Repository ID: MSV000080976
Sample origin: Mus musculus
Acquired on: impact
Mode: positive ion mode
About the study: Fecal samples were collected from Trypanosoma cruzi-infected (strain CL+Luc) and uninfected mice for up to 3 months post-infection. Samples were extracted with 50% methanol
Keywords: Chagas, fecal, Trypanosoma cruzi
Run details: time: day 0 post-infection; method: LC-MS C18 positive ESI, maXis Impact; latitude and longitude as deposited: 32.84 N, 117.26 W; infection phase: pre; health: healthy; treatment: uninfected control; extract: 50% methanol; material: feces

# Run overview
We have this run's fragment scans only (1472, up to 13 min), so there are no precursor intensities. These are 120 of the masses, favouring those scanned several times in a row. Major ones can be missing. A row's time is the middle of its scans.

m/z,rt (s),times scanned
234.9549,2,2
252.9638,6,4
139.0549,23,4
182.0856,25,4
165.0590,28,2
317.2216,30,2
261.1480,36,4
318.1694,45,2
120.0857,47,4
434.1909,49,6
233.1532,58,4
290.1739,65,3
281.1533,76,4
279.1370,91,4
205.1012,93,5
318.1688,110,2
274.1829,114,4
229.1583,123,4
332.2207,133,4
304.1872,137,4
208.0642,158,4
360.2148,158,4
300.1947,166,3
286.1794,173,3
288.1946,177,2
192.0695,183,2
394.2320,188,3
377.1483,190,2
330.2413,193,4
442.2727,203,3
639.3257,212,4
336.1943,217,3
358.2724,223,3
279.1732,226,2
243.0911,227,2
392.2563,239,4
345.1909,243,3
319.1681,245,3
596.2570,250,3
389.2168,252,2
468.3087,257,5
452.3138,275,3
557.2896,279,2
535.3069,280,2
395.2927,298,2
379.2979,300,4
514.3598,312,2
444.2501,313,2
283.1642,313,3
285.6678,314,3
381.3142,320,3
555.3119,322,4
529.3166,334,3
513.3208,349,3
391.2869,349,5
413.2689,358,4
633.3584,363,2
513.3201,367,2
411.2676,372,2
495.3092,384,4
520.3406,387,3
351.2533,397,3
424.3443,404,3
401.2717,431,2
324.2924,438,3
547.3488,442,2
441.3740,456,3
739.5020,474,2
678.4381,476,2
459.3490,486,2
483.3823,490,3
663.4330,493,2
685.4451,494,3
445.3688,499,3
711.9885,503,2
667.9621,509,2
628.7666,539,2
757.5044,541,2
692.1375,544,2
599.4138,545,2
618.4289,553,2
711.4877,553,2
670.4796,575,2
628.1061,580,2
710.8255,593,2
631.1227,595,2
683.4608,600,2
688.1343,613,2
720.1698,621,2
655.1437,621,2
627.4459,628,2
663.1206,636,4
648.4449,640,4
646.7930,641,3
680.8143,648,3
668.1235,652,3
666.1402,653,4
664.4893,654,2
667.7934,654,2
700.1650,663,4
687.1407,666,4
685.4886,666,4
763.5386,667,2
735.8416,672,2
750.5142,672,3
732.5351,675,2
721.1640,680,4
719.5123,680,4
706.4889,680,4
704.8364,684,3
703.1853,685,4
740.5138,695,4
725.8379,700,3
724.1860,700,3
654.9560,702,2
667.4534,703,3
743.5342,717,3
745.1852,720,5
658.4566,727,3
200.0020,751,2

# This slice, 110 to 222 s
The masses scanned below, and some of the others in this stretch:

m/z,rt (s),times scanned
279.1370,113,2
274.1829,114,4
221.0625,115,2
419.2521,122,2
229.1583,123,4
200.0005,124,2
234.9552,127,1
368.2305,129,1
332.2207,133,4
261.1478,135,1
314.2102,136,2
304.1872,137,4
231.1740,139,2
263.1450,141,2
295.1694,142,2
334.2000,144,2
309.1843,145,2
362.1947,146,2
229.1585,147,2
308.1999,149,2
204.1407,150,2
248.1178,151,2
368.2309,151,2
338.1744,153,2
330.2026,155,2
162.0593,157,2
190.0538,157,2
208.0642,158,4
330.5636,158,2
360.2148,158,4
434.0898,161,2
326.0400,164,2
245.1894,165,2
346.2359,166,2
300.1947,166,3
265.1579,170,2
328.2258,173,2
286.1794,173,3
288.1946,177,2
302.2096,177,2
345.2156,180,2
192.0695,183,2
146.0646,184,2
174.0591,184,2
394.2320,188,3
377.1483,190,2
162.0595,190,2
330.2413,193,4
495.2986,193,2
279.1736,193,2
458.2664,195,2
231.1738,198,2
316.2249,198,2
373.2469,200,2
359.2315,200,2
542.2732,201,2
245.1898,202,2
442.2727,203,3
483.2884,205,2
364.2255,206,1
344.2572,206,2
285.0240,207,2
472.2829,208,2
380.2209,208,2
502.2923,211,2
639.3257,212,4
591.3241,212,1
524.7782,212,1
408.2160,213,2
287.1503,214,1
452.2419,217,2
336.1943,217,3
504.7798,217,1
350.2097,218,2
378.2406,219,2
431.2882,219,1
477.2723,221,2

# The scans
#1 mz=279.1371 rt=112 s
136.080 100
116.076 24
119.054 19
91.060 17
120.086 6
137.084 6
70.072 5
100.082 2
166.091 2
Ion formula probably C14H19N2O4+. A better scan would help confirm this. Much of the strong signal is not assigned to this ion.

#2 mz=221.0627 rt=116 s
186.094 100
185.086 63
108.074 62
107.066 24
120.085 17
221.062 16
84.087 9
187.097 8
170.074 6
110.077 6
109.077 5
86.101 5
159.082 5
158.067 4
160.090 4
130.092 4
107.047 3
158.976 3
Ion formula probably C9H15Cl2N2+. A better scan would help confirm this.
Peaks: m/z 160.090 C8H15ClN+ (loss of CClN); m/z 170.074 C9H13ClN+ (loss of H2ClN); m/z 185.086 C9H14ClN2+ (loss of HCl); m/z 221.062 precursor

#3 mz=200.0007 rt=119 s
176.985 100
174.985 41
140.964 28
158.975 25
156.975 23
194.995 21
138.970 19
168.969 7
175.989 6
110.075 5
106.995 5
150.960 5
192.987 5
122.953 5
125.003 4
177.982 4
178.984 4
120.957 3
Reads as inorganic or metal-containing ion.

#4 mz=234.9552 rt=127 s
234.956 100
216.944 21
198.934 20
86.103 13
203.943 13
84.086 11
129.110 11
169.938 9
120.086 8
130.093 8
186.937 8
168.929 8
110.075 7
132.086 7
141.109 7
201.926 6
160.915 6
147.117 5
Reads as inorganic or metal-containing ion. A better scan would help confirm this.

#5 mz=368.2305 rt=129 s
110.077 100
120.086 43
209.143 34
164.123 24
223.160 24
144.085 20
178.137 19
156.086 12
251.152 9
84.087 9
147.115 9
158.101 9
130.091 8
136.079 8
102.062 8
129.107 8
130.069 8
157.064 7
Likely formula C17H29N5O4 ([M+H]+, ion C17H30N5O4+). Much of the strong signal is not assigned to this ion.

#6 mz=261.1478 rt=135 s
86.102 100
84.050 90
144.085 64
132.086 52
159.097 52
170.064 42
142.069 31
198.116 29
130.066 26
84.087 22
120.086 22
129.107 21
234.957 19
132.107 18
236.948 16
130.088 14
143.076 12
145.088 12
Precursor loses C5H8O4 to 129.107. Small ions: 130.088 C6H12NO2+.

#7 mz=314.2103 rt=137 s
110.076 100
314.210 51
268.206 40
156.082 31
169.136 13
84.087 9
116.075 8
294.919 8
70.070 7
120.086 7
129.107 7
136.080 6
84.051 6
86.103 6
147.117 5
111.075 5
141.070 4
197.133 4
Ion formula probably C15H28N3O4+.

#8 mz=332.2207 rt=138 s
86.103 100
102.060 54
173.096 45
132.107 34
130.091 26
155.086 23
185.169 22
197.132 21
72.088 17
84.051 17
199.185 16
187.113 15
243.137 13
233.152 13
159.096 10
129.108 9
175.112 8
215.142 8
Composition C15H30N3O5+; not identified further. A better scan would help confirm this. Much of the strong signal is not assigned to this ion.

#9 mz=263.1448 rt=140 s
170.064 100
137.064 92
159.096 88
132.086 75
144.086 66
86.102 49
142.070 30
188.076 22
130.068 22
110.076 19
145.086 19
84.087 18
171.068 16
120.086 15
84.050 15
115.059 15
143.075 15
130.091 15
Formula candidates: C11H23N2O3S+, score 0.12.

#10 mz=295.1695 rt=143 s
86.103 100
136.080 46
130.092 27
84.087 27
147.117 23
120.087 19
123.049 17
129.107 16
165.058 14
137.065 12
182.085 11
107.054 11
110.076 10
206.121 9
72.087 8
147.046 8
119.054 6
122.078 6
Composition C15H23N2O4+; not identified further. A better scan would help confirm this. Much of the strong signal is not assigned to this ion.

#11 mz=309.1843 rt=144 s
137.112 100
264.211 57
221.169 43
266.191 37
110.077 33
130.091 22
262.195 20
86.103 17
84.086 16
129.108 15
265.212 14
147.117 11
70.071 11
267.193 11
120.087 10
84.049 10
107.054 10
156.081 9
Ion formula probably C16H25N2O4+. The call may need more than this one scan. Much of the strong signal is not assigned to this ion.

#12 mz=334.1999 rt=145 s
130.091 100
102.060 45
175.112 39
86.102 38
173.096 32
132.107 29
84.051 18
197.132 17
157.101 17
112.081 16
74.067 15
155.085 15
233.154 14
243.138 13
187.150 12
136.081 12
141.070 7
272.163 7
Precursor loses C3H9NO2 to 243.138. Formula candidates: C16H33NO2PS+, score 0.11.

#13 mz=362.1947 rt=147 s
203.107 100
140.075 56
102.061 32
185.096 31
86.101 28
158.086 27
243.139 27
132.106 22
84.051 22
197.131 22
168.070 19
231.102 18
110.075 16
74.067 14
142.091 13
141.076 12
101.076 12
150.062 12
Likely formula C15H27N3O7 ([M+H]+, ion C15H28N3O7+). Much of the strong signal is not assigned to this ion.

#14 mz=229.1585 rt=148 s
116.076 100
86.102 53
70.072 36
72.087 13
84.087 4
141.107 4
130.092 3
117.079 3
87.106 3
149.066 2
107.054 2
Ion formula probably C16H21O+. Possibly formed in the source. Much of the strong signal is not assigned to this ion.

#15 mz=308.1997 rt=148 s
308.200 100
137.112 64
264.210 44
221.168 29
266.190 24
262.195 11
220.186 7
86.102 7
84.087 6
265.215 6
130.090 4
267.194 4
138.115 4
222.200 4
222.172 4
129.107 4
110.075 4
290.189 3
Ion formula probably C16H26N3O3+. A better scan would help confirm this.

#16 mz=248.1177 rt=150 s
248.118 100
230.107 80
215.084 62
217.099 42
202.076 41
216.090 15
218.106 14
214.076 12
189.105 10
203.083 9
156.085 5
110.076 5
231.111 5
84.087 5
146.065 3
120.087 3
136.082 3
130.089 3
Precursor loses H2O to 230.107, CH2O to 218.106, C2H6O to 202.076.

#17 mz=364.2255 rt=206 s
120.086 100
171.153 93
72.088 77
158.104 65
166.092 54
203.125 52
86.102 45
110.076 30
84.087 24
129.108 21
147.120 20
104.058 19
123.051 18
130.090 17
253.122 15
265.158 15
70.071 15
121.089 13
Ion formula probably C19H30N3O4+. Much of the strong signal is not assigned to this ion.

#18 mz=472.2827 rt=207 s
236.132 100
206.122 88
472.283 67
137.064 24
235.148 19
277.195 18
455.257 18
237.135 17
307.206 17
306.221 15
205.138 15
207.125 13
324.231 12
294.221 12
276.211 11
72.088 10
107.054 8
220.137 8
Ion formula probably C26H38N3O5+.
Peaks: m/z 235.148 C18H19+; m/z 455.257 C26H35N2O5+ (loss of NH3); m/z 472.283 precursor
Chance of each structure for C26H37N3O5 [M+H]+: COc1cc(CCC(=O)NCCCN(CCCCN)C(=O)CCc2ccc(O)cc2)ccc1O (in silico), p=7%; COc1cc(CCC(=O)NCCCCNCCCNC(=O)CCc2ccc(O)cc2)ccc1O (in silico), p=3%; something else, p=90%

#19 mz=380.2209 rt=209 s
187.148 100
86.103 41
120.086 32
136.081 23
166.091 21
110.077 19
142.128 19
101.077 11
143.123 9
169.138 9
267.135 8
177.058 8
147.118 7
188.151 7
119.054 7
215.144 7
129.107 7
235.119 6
Composition C19H30N3O5+; not identified further. A better scan would help confirm this. Much of the strong signal is not assigned to this ion.

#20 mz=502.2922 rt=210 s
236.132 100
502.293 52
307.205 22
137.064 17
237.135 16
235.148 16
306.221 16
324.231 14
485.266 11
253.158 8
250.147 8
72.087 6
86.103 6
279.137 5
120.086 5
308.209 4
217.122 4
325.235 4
Ion formula probably C27H40N3O6+.
Peaks: m/z 235.148 C18H19+; m/z 279.137 C14H19N2O4+; m/z 485.266 C27H37N2O6+ (loss of NH3); m/z 502.293 precursor
Chance of each structure for C27H39N3O6 [M+H]+: COc1cc(CCC(=O)NCCCN(CCCCN)C(=O)CCc2ccc(O)c(OC)c2)ccc1O (in silico), p=9%; COc1cc(CCC(=O)NCCCCNCCCNC(=O)CCc2ccc(O)c(OC)c2)ccc1O (in silico), p=4%; something else, p=87%

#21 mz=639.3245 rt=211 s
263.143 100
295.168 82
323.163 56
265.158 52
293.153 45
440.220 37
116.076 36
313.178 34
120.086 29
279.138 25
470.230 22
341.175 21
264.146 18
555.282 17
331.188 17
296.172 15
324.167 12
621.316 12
Ion formula probably C30H47N4O11+.
Peaks: m/z 265.158 C14H21N2O3+; m/z 313.178 C15H25N2O5+; m/z 331.188 C15H27N2O6+; m/z 621.316 C30H45N4O10+ (loss of H2O)
Chance of each structure for C30H46N4O11 [M+H]+: CC(C)CC(NC(=O)C(NCC(=O)C(O)C(O)C(O)CO)C(C)O)C(=O)NC(Cc1ccccc1)C(=O)N1CCCC1C(=O)O (in silico), p=14%; something else, p=86%

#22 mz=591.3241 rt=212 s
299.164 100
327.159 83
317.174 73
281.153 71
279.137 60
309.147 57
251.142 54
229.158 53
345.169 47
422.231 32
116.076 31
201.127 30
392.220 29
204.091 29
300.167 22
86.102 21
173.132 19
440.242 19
Likely formula C26H46N4O11 ([M+H]+, ion C26H47N4O11+).
Peaks: m/z 173.132 C13H17+; m/z 229.158 C11H21N2O3+; m/z 251.142 C13H19N2O3+; m/z 309.147 C15H21N2O5+; m/z 317.174 C14H25N2O6+; m/z 327.159 C15H23N2O6+; m/z 345.169 C15H25N2O7+; m/z 440.242 C21H34N3O7+

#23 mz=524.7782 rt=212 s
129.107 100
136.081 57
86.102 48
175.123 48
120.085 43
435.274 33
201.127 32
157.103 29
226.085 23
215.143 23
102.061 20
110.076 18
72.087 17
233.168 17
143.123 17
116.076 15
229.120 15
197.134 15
Small ions: 157.103 C12H13+.

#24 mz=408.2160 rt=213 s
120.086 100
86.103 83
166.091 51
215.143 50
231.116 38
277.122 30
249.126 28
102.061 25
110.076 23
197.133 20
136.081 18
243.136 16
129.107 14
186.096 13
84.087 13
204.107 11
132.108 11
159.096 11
Composition C20H30N3O6+; not identified further.

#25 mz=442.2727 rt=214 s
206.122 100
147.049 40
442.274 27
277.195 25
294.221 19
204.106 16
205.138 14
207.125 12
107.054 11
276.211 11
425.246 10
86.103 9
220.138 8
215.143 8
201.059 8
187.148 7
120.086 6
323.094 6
Composition C25H36N3O4+; not identified further. A better scan would help confirm this. Much of the strong signal is not assigned to this ion.

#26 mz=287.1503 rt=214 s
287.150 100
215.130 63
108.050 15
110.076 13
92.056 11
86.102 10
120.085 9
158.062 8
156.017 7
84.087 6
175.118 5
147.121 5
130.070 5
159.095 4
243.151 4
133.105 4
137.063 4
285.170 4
Ion formula probably C12H24NaO6+. A better scan would help confirm this.

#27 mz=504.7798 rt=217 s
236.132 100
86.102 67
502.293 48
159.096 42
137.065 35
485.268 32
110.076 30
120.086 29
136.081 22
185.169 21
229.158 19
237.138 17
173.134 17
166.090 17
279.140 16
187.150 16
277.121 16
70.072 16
Small ions: 173.134 C13H17+.

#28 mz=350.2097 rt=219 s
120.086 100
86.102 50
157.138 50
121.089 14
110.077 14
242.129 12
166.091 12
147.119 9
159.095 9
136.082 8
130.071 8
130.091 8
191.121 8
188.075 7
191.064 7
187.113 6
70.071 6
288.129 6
Composition C18H28N3O4+; not identified further. A better scan would help confirm this. Much of the strong signal is not assigned to this ion.

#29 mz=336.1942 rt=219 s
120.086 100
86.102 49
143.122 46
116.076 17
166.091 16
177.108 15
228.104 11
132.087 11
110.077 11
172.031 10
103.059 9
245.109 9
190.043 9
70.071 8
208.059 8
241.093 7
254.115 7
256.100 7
Composition C17H26N3O4+; not identified further. Much of the strong signal is not assigned to this ion.

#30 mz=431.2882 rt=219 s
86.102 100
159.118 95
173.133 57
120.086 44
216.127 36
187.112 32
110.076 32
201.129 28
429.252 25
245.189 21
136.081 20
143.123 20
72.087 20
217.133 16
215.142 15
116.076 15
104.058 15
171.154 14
Small ions: 159.118 C12H15+.

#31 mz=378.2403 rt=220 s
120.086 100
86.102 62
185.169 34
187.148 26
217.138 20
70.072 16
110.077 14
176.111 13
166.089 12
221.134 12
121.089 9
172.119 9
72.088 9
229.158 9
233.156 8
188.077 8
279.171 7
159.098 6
Ion formula probably C20H32N3O4+. Much of the strong signal is not assigned to this ion.

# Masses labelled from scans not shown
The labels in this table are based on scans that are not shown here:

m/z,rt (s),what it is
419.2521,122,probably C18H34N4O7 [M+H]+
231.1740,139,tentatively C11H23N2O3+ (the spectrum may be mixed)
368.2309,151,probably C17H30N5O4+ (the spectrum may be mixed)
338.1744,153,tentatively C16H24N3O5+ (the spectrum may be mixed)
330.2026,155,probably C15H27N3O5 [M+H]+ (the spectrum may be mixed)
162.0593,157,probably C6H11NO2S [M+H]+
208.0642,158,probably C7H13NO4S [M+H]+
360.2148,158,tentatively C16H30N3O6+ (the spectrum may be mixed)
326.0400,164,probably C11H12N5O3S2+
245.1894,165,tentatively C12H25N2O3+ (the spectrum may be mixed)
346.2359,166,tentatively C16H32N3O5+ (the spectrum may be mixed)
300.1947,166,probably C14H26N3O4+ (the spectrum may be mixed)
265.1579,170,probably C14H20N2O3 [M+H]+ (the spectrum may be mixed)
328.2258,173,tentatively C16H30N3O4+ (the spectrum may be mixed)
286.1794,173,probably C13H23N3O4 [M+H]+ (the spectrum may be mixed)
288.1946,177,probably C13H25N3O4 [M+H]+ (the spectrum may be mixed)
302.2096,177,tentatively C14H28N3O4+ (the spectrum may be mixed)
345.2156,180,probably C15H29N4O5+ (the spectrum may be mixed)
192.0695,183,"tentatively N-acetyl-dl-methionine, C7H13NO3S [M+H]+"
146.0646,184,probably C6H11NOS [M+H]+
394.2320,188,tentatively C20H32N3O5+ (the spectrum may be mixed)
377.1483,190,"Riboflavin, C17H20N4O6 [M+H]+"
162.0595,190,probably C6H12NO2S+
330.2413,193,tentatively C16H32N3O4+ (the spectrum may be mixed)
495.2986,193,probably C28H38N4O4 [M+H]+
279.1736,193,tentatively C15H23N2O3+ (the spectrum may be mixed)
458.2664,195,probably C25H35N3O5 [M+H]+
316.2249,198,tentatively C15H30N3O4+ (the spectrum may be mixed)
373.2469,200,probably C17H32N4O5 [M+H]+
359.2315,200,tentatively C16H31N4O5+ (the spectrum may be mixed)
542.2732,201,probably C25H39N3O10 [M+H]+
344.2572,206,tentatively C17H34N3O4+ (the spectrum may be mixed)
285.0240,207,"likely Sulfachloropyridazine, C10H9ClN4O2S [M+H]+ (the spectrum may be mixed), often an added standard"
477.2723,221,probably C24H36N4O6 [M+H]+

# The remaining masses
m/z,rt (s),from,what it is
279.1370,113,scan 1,tentatively C14H19N2O4+ (the spectrum may be mixed)
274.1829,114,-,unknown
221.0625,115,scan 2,tentatively C9H15Cl2N2+
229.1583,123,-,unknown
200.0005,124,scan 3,probably an inorganic or metal-containing ion
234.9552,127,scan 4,probably an inorganic or metal-containing ion
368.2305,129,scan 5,probably C17H29N5O4 [M+H]+ (the spectrum may be mixed)
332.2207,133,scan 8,probably C15H30N3O5+ (the spectrum may be mixed)
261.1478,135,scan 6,unknown
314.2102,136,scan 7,tentatively C15H28N3O4+
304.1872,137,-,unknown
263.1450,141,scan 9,unknown
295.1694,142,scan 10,probably C15H23N2O4+ (the spectrum may be mixed)
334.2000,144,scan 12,unknown
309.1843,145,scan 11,tentatively C16H25N2O4+ (the spectrum may be mixed)
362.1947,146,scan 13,probably C15H27N3O7 [M+H]+ (the spectrum may be mixed)
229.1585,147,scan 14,tentatively C16H21O+ (the spectrum may be mixed)
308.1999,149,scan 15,tentatively C16H26N3O3+
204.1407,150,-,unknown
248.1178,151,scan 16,unknown
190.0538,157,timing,probably [M+H-H2O]+ of the molecule that gives 208.0642 (C7H13NO4S)
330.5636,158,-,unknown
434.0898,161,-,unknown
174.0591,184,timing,probably [M+H-H2O]+ of the molecule that gives 192.0695 (tentatively N-acetyl-dl-methionine)
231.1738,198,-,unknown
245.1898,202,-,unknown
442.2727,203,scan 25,probably C25H36N3O4+ (the spectrum may be mixed)
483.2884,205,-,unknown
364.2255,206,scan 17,tentatively C19H30N3O4+ (the spectrum may be mixed)
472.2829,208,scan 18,tentatively C26H38N3O5+
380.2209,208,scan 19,probably C19H30N3O5+ (the spectrum may be mixed)
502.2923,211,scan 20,tentatively C27H40N3O6+
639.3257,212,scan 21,tentatively C30H47N4O11+
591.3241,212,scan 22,probably C26H46N4O11 [M+H]+
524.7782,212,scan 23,unknown
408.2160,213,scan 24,probably C20H30N3O6+
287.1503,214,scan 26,tentatively C12H24NaO6+
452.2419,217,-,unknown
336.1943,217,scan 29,probably C17H26N3O4+ (the spectrum may be mixed)
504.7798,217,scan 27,unknown
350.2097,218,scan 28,probably C18H28N3O4+ (the spectrum may be mixed)
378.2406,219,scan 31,tentatively C20H32N3O4+ (the spectrum may be mixed)
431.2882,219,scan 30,unknown

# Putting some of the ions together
- At 158 s, 2 masses probably come from one molecule, C7H13NO4S: 208.0642 [M+H]+ and 190.0538 [M+H-H2O]+.
- At 183 s, 2 masses probably come from one molecule, tentatively N-acetyl-dl-methionine (C7H13NO3S): 192.0695 [M+H]+ and 174.0591 [M+H-H2O]+.